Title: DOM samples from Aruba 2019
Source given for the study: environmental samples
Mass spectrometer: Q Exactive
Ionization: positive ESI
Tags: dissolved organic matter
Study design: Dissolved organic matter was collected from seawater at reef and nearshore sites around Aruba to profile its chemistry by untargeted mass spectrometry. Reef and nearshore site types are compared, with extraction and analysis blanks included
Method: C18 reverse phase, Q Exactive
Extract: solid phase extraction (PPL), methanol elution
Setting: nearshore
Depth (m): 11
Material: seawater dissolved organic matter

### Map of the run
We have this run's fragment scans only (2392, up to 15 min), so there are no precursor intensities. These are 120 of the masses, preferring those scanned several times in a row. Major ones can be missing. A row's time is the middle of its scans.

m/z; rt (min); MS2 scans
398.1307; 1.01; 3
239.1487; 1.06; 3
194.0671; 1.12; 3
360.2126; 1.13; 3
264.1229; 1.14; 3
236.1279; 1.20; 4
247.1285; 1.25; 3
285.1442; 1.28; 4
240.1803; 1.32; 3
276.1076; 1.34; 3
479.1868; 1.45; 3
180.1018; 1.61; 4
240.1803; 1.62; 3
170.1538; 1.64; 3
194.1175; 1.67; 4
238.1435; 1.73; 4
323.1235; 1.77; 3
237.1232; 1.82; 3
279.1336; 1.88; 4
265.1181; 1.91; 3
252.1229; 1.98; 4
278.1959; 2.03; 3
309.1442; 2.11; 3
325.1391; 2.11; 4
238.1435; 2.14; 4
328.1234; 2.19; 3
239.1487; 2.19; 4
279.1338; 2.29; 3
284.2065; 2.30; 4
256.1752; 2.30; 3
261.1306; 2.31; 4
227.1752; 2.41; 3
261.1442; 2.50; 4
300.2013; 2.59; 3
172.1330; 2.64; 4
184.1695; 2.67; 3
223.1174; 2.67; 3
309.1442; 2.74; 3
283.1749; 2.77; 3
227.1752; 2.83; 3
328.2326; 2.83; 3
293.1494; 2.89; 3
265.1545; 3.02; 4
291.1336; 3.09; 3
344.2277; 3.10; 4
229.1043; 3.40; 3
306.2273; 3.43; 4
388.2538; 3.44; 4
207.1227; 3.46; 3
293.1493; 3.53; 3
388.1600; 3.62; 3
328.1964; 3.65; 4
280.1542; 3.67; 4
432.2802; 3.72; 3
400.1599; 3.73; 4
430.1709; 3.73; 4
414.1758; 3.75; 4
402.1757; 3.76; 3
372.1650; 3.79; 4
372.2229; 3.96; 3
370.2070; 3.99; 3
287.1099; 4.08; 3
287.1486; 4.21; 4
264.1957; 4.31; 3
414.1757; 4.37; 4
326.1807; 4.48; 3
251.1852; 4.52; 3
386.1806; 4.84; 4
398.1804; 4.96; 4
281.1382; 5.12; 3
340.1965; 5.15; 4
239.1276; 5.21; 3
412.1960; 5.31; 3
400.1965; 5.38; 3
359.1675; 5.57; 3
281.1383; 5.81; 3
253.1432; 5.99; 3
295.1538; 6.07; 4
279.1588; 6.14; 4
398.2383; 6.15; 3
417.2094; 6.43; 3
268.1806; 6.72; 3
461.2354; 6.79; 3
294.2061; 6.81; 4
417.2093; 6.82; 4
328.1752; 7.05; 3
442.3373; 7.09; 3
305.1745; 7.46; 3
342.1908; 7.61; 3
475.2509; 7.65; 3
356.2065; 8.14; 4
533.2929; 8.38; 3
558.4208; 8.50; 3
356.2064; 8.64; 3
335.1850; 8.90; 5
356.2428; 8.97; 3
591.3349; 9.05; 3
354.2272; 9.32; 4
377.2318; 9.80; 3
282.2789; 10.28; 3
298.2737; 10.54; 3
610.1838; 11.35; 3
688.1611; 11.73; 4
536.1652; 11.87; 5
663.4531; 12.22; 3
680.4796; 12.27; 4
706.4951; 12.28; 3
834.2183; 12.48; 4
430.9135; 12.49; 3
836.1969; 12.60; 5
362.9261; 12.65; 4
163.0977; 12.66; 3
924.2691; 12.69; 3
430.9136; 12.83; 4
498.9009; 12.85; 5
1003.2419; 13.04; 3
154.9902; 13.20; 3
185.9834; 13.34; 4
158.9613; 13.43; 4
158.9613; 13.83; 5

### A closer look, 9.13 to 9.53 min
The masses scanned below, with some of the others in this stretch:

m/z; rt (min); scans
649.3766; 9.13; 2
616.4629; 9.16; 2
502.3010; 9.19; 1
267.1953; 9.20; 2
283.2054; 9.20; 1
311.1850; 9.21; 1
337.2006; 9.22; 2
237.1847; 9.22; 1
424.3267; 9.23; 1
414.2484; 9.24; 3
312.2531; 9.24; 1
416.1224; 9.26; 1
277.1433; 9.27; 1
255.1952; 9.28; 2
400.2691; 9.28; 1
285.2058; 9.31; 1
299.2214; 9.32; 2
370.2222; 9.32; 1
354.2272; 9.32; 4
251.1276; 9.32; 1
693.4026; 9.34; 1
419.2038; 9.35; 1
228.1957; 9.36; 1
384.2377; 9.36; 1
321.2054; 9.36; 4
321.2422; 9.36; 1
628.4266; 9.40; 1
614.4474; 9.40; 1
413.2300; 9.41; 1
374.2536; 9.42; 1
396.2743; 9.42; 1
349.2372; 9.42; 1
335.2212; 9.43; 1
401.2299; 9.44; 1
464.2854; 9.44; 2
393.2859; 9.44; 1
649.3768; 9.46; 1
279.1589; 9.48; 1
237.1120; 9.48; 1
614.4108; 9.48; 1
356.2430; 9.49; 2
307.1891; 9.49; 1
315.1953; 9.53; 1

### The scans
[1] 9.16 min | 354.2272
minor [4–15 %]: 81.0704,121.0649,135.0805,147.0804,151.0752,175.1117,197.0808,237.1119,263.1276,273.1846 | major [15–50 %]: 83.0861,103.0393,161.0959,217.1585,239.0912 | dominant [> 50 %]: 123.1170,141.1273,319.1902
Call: Ion formula C19H32NO5+; adduct and structure open.
Assigned peaks: m/z 81.0704 C6H9+ | m/z 83.0861 C6H11+ | m/z 103.0393 C4H7O3+ | m/z 121.0649 C8H9O+ | m/z 123.1170 C9H15+ | m/z 135.0805 C9H11O+ | m/z 141.1273 C9H17O+ | m/z 147.0804 C10H11O+ | m/z 151.0752 C9H11O2+ | m/z 161.0959 C11H13O+ | m/z 175.1117 C12H15O+ | m/z 197.0808 C10H13O4+ | m/z 217.1585 C15H21O+ | m/z 237.1119 C13H17O4+ | m/z 239.0912 C12H15O5+ | m/z 273.1846 C18H25O2+ | m/z 319.1902 C19H27O4+ (H2O + NH3 lost)

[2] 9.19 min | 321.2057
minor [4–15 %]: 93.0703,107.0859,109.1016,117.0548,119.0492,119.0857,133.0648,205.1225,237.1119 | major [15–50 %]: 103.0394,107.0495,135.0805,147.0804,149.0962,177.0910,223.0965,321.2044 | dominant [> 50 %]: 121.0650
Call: Ion formula C19H29O4+; adduct and structure open.
Assigned peaks: m/z 93.0703 C7H9+ | m/z 103.0394 C4H7O3+ | m/z 107.0495 C7H7O+ | m/z 107.0859 C8H11+ | m/z 109.1016 C8H13+ | m/z 117.0548 C5H9O3+ | m/z 119.0492 C8H7O+ | m/z 119.0857 C9H11+ | m/z 121.0650 C8H9O+ | m/z 133.0648 C9H9O+ | m/z 135.0805 C9H11O+ | m/z 147.0804 C10H11O+ | m/z 149.0962 C10H13O+ | m/z 177.0910 C11H13O2+ | m/z 205.1225 C13H17O2+ | m/z 223.0965 C12H15O4+ (C7H14 lost) | m/z 237.1119 C13H17O4+ (C6H12 lost) | m/z 321.2044 precursor

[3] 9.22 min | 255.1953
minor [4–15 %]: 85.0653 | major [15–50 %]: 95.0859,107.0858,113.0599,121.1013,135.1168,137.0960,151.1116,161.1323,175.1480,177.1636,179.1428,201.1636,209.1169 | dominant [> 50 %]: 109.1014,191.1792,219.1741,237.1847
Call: Ion formula C15H27O3+; adduct and structure open.
Assigned peaks: m/z 85.0653 C5H9O+ | m/z 95.0859 C7H11+ | m/z 107.0858 C8H11+ | m/z 109.1014 C8H13+ | m/z 113.0599 C6H9O2+ | m/z 121.1013 C9H13+ | m/z 135.1168 C10H15+ | m/z 137.0960 C9H13O+ | m/z 151.1116 C10H15O+ | m/z 161.1323 C12H17+ | m/z 175.1480 C13H19+ | m/z 177.1636 C13H21+ (C2H6O3 lost) | m/z 179.1428 C12H19O+ (C3H8O2 lost) | m/z 191.1792 C14H23+ (CH2O2 + H2O lost) | m/z 201.1636 C15H21+ (3 H2O lost) | m/z 219.1741 C15H23O+ (2 H2O lost) | m/z 237.1847 C15H25O2+ (H2O lost)

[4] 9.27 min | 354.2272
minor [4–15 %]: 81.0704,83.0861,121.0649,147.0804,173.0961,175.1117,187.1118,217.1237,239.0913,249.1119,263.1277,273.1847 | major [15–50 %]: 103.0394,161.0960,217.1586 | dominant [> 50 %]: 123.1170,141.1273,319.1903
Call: Ion formula C19H32NO5+; adduct and structure open.
Assigned peaks: m/z 81.0704 C6H9+ | m/z 83.0861 C6H11+ | m/z 103.0394 C4H7O3+ | m/z 121.0649 C8H9O+ | m/z 123.1170 C9H15+ | m/z 141.1273 C9H17O+ | m/z 147.0804 C10H11O+ | m/z 161.0960 C11H13O+ | m/z 173.0961 C12H13O+ | m/z 175.1117 C12H15O+ | m/z 187.1118 C13H15O+ | m/z 217.1586 C15H21O+ | m/z 239.0913 C12H15O5+ | m/z 273.1847 C18H25O2+ | m/z 319.1903 C19H27O4+ (H2O + NH3 lost)

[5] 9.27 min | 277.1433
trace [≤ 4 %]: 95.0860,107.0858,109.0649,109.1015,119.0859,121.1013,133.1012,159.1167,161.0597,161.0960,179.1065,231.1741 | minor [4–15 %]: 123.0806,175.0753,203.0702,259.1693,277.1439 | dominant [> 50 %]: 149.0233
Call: Ion formula C16H21O4+; adduct and structure open.
Assigned peaks: m/z 123.0806 C8H11O+ | m/z 149.0233 C8H5O3+ | m/z 175.0753 C11H11O2+ | m/z 203.0702 C12H11O3+ (C4H10O lost) | m/z 277.1439 precursor

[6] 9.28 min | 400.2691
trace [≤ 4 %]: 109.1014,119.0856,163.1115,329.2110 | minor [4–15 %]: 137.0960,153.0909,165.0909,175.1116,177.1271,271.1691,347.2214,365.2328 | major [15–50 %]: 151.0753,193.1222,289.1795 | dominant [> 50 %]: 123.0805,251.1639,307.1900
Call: Ion C21H38NO6+, likely [M+NH4]+ of C21H34O6; structure open.
Assigned peaks: m/z 123.0805 C8H11O+ | m/z 137.0960 C9H13O+ | m/z 151.0753 C9H11O2+ | m/z 153.0909 C9H13O2+ | m/z 165.0909 C10H13O2+ | m/z 175.1116 C12H15O+ | m/z 177.1271 C12H17O+ | m/z 193.1222 C12H17O2+ | m/z 251.1639 C15H23O3+ | m/z 271.1691 C18H23O2+ | m/z 289.1795 C18H25O3+ | m/z 307.1900 C18H27O4+ | m/z 347.2214 C21H31O4+ (2 H2O + NH3 lost) | m/z 365.2328 C21H33O5+ (H2O + NH3 lost)
Ranked candidates for C21H34O6 [M+NH4]+: Erythronolide I, CCC(O)C1(C)OC2(OC(C)(C3OC(=O)C(C)=CC3C)CC2C)C(C)C1O (0.15) | not listed (0.85)

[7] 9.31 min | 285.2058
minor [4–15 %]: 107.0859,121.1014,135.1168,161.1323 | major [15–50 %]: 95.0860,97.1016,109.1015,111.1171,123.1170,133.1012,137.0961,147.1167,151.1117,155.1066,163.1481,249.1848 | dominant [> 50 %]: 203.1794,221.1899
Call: Ion formula C16H29O4+; adduct and structure open.
Assigned peaks: m/z 95.0860 C7H11+ | m/z 97.1016 C7H13+ | m/z 107.0859 C8H11+ | m/z 109.1015 C8H13+ | m/z 111.1171 C8H15+ | m/z 121.1014 C9H13+ | m/z 123.1170 C9H15+ | m/z 133.1012 C10H13+ | m/z 135.1168 C10H15+ | m/z 137.0961 C9H13O+ | m/z 147.1167 C11H15+ | m/z 151.1117 C10H15O+ | m/z 155.1066 C9H15O2+ | m/z 163.1481 C12H19+ | m/z 203.1794 C15H23+ | m/z 221.1899 C15H25O+ (CH2O2 + H2O lost) | m/z 249.1848 C16H25O2+ (2 H2O lost)

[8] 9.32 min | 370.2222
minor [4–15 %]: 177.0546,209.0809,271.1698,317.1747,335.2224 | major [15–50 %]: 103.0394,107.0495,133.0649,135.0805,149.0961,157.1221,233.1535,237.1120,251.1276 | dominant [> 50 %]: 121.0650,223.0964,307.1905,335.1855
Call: Ion C19H32NO6+, likely [M+NH4]+ of C19H28O6; structure open.
Assigned peaks: m/z 103.0394 C4H7O3+ | m/z 107.0495 C7H7O+ | m/z 121.0650 C8H9O+ | m/z 133.0649 C9H9O+ | m/z 135.0805 C9H11O+ | m/z 149.0961 C10H13O+ | m/z 157.1221 C9H17O2+ | m/z 177.0546 C10H9O3+ | m/z 209.0809 C11H13O4+ | m/z 223.0964 C12H15O4+ | m/z 233.1535 C15H21O2+ | m/z 237.1120 C13H17O4+ | m/z 251.1276 C14H19O4+ | m/z 271.1698 C18H23O2+ | m/z 307.1905 C18H27O4+ (CH5NO2 lost) | m/z 317.1747 C19H25O4+ (2 H2O + NH3 lost) | m/z 335.1855 C19H27O5+ (H2O + NH3 lost)

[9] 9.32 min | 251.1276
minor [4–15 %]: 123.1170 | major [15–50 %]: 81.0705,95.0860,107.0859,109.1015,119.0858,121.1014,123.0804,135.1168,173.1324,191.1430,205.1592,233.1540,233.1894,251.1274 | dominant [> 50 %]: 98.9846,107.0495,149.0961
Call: Ion formula C14H19O4+; adduct and structure open.
Assigned peaks: m/z 81.0705 C6H9+ | m/z 95.0860 C7H11+ | m/z 107.0495 C7H7O+ | m/z 107.0859 C8H11+ | m/z 109.1015 C8H13+ | m/z 119.0858 C9H11+ | m/z 121.1014 C9H13+ | m/z 123.0804 C8H11O+ | m/z 123.1170 C9H15+ | m/z 135.1168 C10H15+ | m/z 149.0961 C10H13O+ | m/z 173.1324 C13H17+ (CH2O4 lost) | m/z 251.1274 precursor

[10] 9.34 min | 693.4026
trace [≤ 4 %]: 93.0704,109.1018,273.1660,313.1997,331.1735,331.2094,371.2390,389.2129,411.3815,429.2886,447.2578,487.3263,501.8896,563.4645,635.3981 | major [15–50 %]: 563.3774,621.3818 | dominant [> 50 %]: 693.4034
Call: Best ion formula, uncertain: C32H62NaO14+.
Assigned peaks: m/z 331.1735 C14H28NaO7+ | m/z 447.2578 C20H40NaO9+ | m/z 563.3774 C27H56NaO10+ | m/z 621.3818 C29H58NaO12+ (C3H4O2 lost) | m/z 635.3981 C30H60NaO12+ (C2H2O2 lost) | m/z 693.4034 precursor
Ranked candidates for C32H62O14 [M+Na]+: CCCCCCCCC(=O)OCCOCCOCCOCCOCCOCCOCCOCCOCCOCCOCCC(=O)O (0.39) | CCCCCCCCCC(=O)OCCOCCOCCOCCOCCOCCOCCOCCOCCOCCOCC(=O)O (0.04) | not listed (0.57)

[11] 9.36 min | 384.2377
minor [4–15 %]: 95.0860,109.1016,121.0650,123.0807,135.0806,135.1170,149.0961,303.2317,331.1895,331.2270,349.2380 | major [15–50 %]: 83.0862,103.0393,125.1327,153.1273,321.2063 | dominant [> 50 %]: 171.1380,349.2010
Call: Ion C20H34NO6+, likely [M+NH4]+ of C20H30O6; structure open.
Assigned peaks: m/z 83.0862 C6H11+ | m/z 95.0860 C7H11+ | m/z 103.0393 C4H7O3+ | m/z 109.1016 C8H13+ | m/z 121.0650 C8H9O+ | m/z 123.0807 C8H11O+ | m/z 125.1327 C9H17+ | m/z 135.0806 C9H11O+ | m/z 135.1170 C10H15+ | m/z 149.0961 C10H13O+ | m/z 153.1273 C10H17O+ | m/z 171.1380 C10H19O2+ | m/z 321.2063 C19H29O4+ (CH5NO2 lost) | m/z 349.2010 C20H29O5+ (H2O + NH3 lost)

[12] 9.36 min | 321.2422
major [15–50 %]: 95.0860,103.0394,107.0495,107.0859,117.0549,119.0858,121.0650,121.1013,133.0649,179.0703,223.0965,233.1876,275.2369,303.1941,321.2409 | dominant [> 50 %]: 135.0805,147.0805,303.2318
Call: Ion formula C20H33O3+; adduct and structure open.
Assigned peaks: m/z 95.0860 C7H11+ | m/z 103.0394 C4H7O3+ | m/z 107.0495 C7H7O+ | m/z 107.0859 C8H11+ | m/z 117.0549 C5H9O3+ | m/z 119.0858 C9H11+ | m/z 121.0650 C8H9O+ | m/z 121.1013 C9H13+ | m/z 133.0649 C9H9O+ | m/z 135.0805 C9H11O+ | m/z 147.0805 C10H11O+ | m/z 179.0703 C10H11O3+ | m/z 275.2369 C19H31O+ (CH2O2 lost) | m/z 303.2318 C20H31O2+ (H2O lost) | m/z 321.2409 precursor

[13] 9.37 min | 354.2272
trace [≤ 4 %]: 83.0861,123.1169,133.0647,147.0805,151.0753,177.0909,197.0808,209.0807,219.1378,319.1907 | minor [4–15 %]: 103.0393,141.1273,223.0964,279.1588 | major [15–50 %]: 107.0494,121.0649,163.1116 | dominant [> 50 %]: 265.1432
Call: Ion formula C19H32NO5+; adduct and structure open. Class: Benzene and substituted derivatives.
Assigned peaks: m/z 103.0393 C4H7O3+ | m/z 107.0494 C7H7O+ | m/z 121.0649 C8H9O+ | m/z 141.1273 C9H17O+ | m/z 163.1116 C11H15O+ | m/z 223.0964 C12H15O4+ | m/z 265.1432 C15H21O4+ (C4H11NO lost) | m/z 279.1588 C16H23O4+ (C3H9NO lost)

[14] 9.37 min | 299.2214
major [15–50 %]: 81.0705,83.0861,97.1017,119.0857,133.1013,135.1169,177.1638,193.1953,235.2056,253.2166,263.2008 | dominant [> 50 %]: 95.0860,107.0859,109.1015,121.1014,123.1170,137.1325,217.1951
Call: Ion C17H31O4+, likely [M+H]+ of C17H30O4; structure open.
Assigned peaks: m/z 81.0705 C6H9+ | m/z 83.0861 C6H11+ | m/z 95.0860 C7H11+ | m/z 97.1017 C7H13+ | m/z 107.0859 C8H11+ | m/z 109.1015 C8H13+ | m/z 119.0857 C9H11+ | m/z 121.1014 C9H13+ | m/z 123.1170 C9H15+ | m/z 133.1013 C10H13+ | m/z 135.1169 C10H15+ | m/z 137.1325 C10H17+ | m/z 177.1638 C13H21+ | m/z 193.1953 C14H25+ | m/z 217.1951 C16H25+ | m/z 235.2056 C16H27O+ (CH2O2 + H2O lost) | m/z 253.2166 C16H29O2+ (CH2O2 lost) | m/z 263.2008 C17H27O2+ (2 H2O lost)

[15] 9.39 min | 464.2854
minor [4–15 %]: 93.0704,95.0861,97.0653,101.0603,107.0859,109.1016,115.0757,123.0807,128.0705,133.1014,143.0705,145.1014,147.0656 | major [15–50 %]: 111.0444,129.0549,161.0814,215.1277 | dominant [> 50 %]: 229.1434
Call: Best ion formula, uncertain: C22H42NO9+. This ion alone may not settle the call.
Assigned peaks: m/z 93.0704 C7H9+ | m/z 95.0861 C7H11+ | m/z 97.0653 C6H9O+ | m/z 101.0603 C5H9O2+ | m/z 107.0859 C8H11+ | m/z 109.1016 C8H13+ | m/z 111.0444 C6H7O2+ | m/z 115.0757 C6H11O2+ | m/z 123.0807 C8H11O+ | m/z 129.0549 C6H9O3+ | m/z 133.1014 C10H13+ | m/z 143.0705 C7H11O3+ | m/z 145.1014 C11H13+ | m/z 147.0656 C6H11O4+ | m/z 161.0814 C7H13O4+ | m/z 215.1277 C11H19O4+ | m/z 229.1434 C12H21O4+

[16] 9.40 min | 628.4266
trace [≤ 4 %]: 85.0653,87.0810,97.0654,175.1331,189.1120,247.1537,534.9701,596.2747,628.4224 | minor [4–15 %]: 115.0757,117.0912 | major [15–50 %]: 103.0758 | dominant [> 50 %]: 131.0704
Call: Ion C30H62NO12+, likely [M+NH4]+ of C30H58O12; structure open.
Assigned peaks: m/z 103.0758 C5H11O2+ | m/z 115.0757 C6H11O2+ | m/z 117.0912 C6H13O2+ | m/z 131.0704 C6H11O3+ | m/z 628.4224 precursor

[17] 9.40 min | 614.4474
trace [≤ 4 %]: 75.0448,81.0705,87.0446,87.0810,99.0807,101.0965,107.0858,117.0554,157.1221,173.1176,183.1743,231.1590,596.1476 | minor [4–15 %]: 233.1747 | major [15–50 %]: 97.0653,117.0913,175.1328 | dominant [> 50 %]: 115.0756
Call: Ion C30H64NO11+, likely [M+NH4]+ of C30H60O11; structure open.
Assigned peaks: m/z 97.0653 C6H9O+ | m/z 115.0756 C6H11O2+ | m/z 117.0913 C6H13O2+ | m/z 175.1328 C9H19O3+ | m/z 233.1747 C12H25O4+
Ranked candidates for C30H60O11 [M+NH4]+: CC(O)COC(C)COC(C)COC(C)COC(C)COC(C)COC(C)COC(C)COC(C)COCC1CO1 (in silico) (0.14) | CC(CO)OCC(C)OCC(C)OCC(C)OCC(C)OCC(C)OCC(C)OCC(C)OCC(C)OCC1CO1 (in silico) (0.03) | not listed (0.83)

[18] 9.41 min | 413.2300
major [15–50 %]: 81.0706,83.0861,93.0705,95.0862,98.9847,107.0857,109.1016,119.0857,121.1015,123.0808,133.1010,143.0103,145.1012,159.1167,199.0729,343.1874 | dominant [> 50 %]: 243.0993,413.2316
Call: Ion C18H38O8P+, likely [M+H]+ of C18H37O8P; structure open. Class: Organic phosphoric acids and derivatives.
Assigned peaks: m/z 81.0706 C6H9+ | m/z 83.0861 C6H11+ | m/z 93.0705 C7H9+ | m/z 95.0862 C7H11+ | m/z 98.9847 H4O4P+ | m/z 107.0857 C8H11+ | m/z 109.1016 C8H13+ | m/z 119.0857 C9H11+ | m/z 121.1015 C9H13+ | m/z 123.0808 C8H11O+ | m/z 133.1010 C10H13+ | m/z 143.0103 C2H8O5P+ | m/z 145.1012 C11H13+ | m/z 159.1167 C12H15+ | m/z 199.0729 C6H16O5P+ | m/z 243.0993 C8H20O6P+ | m/z 413.2316 precursor

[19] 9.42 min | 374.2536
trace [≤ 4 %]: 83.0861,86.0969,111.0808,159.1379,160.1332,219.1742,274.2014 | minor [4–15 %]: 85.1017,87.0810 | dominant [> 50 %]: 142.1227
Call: Ion formula C19H36NO6+; adduct and structure open. This ion alone may not settle the call.
Assigned peaks: m/z 85.1017 C6H13+ | m/z 87.0810 C5H11O+ | m/z 142.1227 C8H16NO+

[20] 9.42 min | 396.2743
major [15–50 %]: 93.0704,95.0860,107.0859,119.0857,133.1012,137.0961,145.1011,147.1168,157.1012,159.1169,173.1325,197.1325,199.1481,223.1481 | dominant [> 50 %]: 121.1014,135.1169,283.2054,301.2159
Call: Ion C22H38NO5+, likely [M+NH4]+ of C22H34O5; structure open.
Assigned peaks: m/z 93.0704 C7H9+ | m/z 95.0860 C7H11+ | m/z 107.0859 C8H11+ | m/z 119.0857 C9H11+ | m/z 121.1014 C9H13+ | m/z 133.1012 C10H13+ | m/z 135.1169 C10H15+ | m/z 137.0961 C9H13O+ | m/z 145.1011 C11H13+ | m/z 147.1168 C11H15+ | m/z 157.1012 C12H13+ | m/z 159.1169 C12H15+ | m/z 173.1325 C13H17+ | m/z 197.1325 C15H17+ | m/z 199.1481 C15H19+ | m/z 283.2054 C20H27O+ | m/z 301.2159 C20H29O2+

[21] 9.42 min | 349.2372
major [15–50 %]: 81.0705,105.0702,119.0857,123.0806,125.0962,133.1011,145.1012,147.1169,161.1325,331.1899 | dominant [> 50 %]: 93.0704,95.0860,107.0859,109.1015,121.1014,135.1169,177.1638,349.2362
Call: Ion formula C21H33O4+; adduct and structure open.
Assigned peaks: m/z 81.0705 C6H9+ | m/z 93.0704 C7H9+ | m/z 95.0860 C7H11+ | m/z 105.0702 C8H9+ | m/z 107.0859 C8H11+ | m/z 109.1015 C8H13+ | m/z 119.0857 C9H11+ | m/z 121.1014 C9H13+ | m/z 123.0806 C8H11O+ | m/z 125.0962 C8H13O+ | m/z 133.1011 C10H13+ | m/z 135.1169 C10H15+ | m/z 145.1012 C11H13+ | m/z 147.1169 C11H15+ | m/z 161.1325 C12H17+ | m/z 177.1638 C13H21+ | m/z 349.2362 precursor

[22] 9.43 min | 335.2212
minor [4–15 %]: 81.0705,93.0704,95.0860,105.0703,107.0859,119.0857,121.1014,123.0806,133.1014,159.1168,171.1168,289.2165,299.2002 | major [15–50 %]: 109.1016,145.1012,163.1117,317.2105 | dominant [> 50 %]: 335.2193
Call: Losses from the precursor: H2O to 317.2105, 2 H2O to 299.2002, CH2O2 to 289.2165. Low-mass fragments fit 171.1168 C13H15+, 163.1117 C11H15O+, 159.1168 C12H15+, 145.1012 C11H13+, 133.1014 C10H13+, 123.0806 C8H11O+, 121.1014 C9H13+, 119.0857 C9H11+, 109.1016 C8H13+, 107.0859 C8H11+, 105.0703 C8H9+, 95.0860 C7H11+, 93.0704 C7H9+. No confident formula. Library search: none.

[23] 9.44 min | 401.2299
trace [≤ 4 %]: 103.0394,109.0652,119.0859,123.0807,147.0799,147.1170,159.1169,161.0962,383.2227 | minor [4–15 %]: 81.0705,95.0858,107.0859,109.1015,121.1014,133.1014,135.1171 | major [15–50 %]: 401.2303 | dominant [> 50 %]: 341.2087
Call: Appears at about the same time as scan 20, and together they fit one molecule, C22H34O5, as [M+NH4]+ there and [M+Na]+ here. So this ion is probably C22H34NaO5+.
Assigned peaks: m/z 81.0705 C6H9+ | m/z 95.0858 C7H11+ | m/z 107.0859 C8H11+ | m/z 109.1015 C8H13+ | m/z 121.1014 C9H13+ | m/z 133.1014 C10H13+ | m/z 135.1171 C10H15+ | m/z 341.2087 C20H30NaO3+ (C2H4O2 lost) | m/z 401.2303 precursor

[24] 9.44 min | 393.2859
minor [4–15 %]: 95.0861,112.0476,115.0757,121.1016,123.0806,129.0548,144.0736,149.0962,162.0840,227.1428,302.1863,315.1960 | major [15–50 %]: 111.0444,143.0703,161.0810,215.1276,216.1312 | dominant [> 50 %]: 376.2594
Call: Losses from the precursor: NH3 to 376.2594. Low-mass fragments fit 161.0810 C7H13O4+, 149.0962 C10H13O+, 143.0703 C7H11O3+, 129.0548 C6H9O3+, 121.1016 C9H13+, 115.0757 C6H11O2+, 111.0444 C6H7O2+. No confident formula. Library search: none.

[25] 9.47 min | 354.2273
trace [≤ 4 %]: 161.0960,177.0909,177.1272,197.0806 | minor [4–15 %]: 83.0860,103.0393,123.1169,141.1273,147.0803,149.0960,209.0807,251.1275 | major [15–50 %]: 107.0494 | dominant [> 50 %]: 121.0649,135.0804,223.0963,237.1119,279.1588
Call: Ion formula C19H32NO5+; adduct and structure open.
Assigned peaks: m/z 83.0860 C6H11+ | m/z 103.0393 C4H7O3+ | m/z 107.0494 C7H7O+ | m/z 121.0649 C8H9O+ | m/z 123.1169 C9H15+ | m/z 135.0804 C9H11O+ | m/z 141.1273 C9H17O+ | m/z 147.0803 C10H11O+ | m/z 149.0960 C10H13O+ | m/z 209.0807 C11H13O4+ | m/z 223.0963 C12H15O4+ | m/z 237.1119 C13H17O4+ | m/z 251.1275 C14H19O4+ | m/z 279.1588 C16H23O4+ (C3H9NO lost)

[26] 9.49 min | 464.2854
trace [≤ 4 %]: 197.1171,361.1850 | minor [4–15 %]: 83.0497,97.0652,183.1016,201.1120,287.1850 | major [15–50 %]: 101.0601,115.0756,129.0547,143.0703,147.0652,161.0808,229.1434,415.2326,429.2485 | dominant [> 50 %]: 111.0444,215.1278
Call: Ion C22H42NO9+, likely [M+NH4]+ of C22H38O9; structure open.
Assigned peaks: m/z 83.0497 C5H7O+ | m/z 97.0652 C6H9O+ | m/z 101.0601 C5H9O2+ | m/z 111.0444 C6H7O2+ | m/z 115.0756 C6H11O2+ | m/z 129.0547 C6H9O3+ | m/z 143.0703 C7H11O3+ | m/z 147.0652 C6H11O4+ | m/z 161.0808 C7H13O4+ | m/z 183.1016 C10H15O3+ | m/z 201.1120 C10H17O4+ | m/z 215.1278 C11H19O4+ | m/z 229.1434 C12H21O4+ | m/z 287.1850 C15H27O5+ | m/z 415.2326 C21H35O8+ | m/z 429.2485 C22H37O8+ (H2O + NH3 lost)

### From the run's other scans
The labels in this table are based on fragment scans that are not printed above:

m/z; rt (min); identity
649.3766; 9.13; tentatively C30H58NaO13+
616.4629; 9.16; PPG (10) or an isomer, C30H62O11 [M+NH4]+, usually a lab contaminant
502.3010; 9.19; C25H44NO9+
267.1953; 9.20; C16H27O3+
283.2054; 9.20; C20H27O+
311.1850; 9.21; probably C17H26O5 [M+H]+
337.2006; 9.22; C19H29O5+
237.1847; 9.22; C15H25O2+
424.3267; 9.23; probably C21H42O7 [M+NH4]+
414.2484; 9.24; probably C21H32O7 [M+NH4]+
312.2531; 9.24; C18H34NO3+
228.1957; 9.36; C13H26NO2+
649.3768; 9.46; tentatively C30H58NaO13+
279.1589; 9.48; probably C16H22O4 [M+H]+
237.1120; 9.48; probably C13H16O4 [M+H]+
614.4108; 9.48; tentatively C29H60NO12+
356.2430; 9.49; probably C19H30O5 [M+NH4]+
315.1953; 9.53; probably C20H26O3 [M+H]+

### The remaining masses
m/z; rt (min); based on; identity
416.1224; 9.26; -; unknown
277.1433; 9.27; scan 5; C16H21O4+
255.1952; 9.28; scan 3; C15H27O3+
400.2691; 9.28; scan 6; probably C21H34O6 [M+NH4]+
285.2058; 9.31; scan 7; C16H29O4+
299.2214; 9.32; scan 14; probably C17H30O4 [M+H]+
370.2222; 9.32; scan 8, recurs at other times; probably C19H28O6 [M+NH4]+ (perhaps background, or a peak's tail)
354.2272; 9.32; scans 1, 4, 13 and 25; C19H32NO5+
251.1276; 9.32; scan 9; C14H19O4+
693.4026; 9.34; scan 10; tentatively C32H62NaO14+
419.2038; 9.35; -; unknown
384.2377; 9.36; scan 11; probably C20H30O6 [M+NH4]+
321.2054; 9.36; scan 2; C19H29O4+
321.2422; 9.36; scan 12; C20H33O3+
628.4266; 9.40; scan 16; probably C30H58O12 [M+NH4]+
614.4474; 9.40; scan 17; probably C30H60O11 [M+NH4]+
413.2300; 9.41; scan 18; probably C18H37O8P [M+H]+
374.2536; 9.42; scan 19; probably C19H36NO6+
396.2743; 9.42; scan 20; probably C22H34O5 [M+NH4]+
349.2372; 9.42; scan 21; C21H33O4+
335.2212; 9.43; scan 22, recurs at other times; unknown (perhaps background, or a peak's tail)
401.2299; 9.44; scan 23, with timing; probably [M+Na]+ of the molecule that gives 396.2743 (C22H34O5)
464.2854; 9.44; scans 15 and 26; probably C22H38O9 [M+NH4]+
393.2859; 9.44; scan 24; unknown
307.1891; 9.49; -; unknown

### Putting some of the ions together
- At 9.42 min, 2 masses probably come from one molecule, C22H34O5: 396.2743 [M+NH4]+ and 401.2299 [M+Na]+.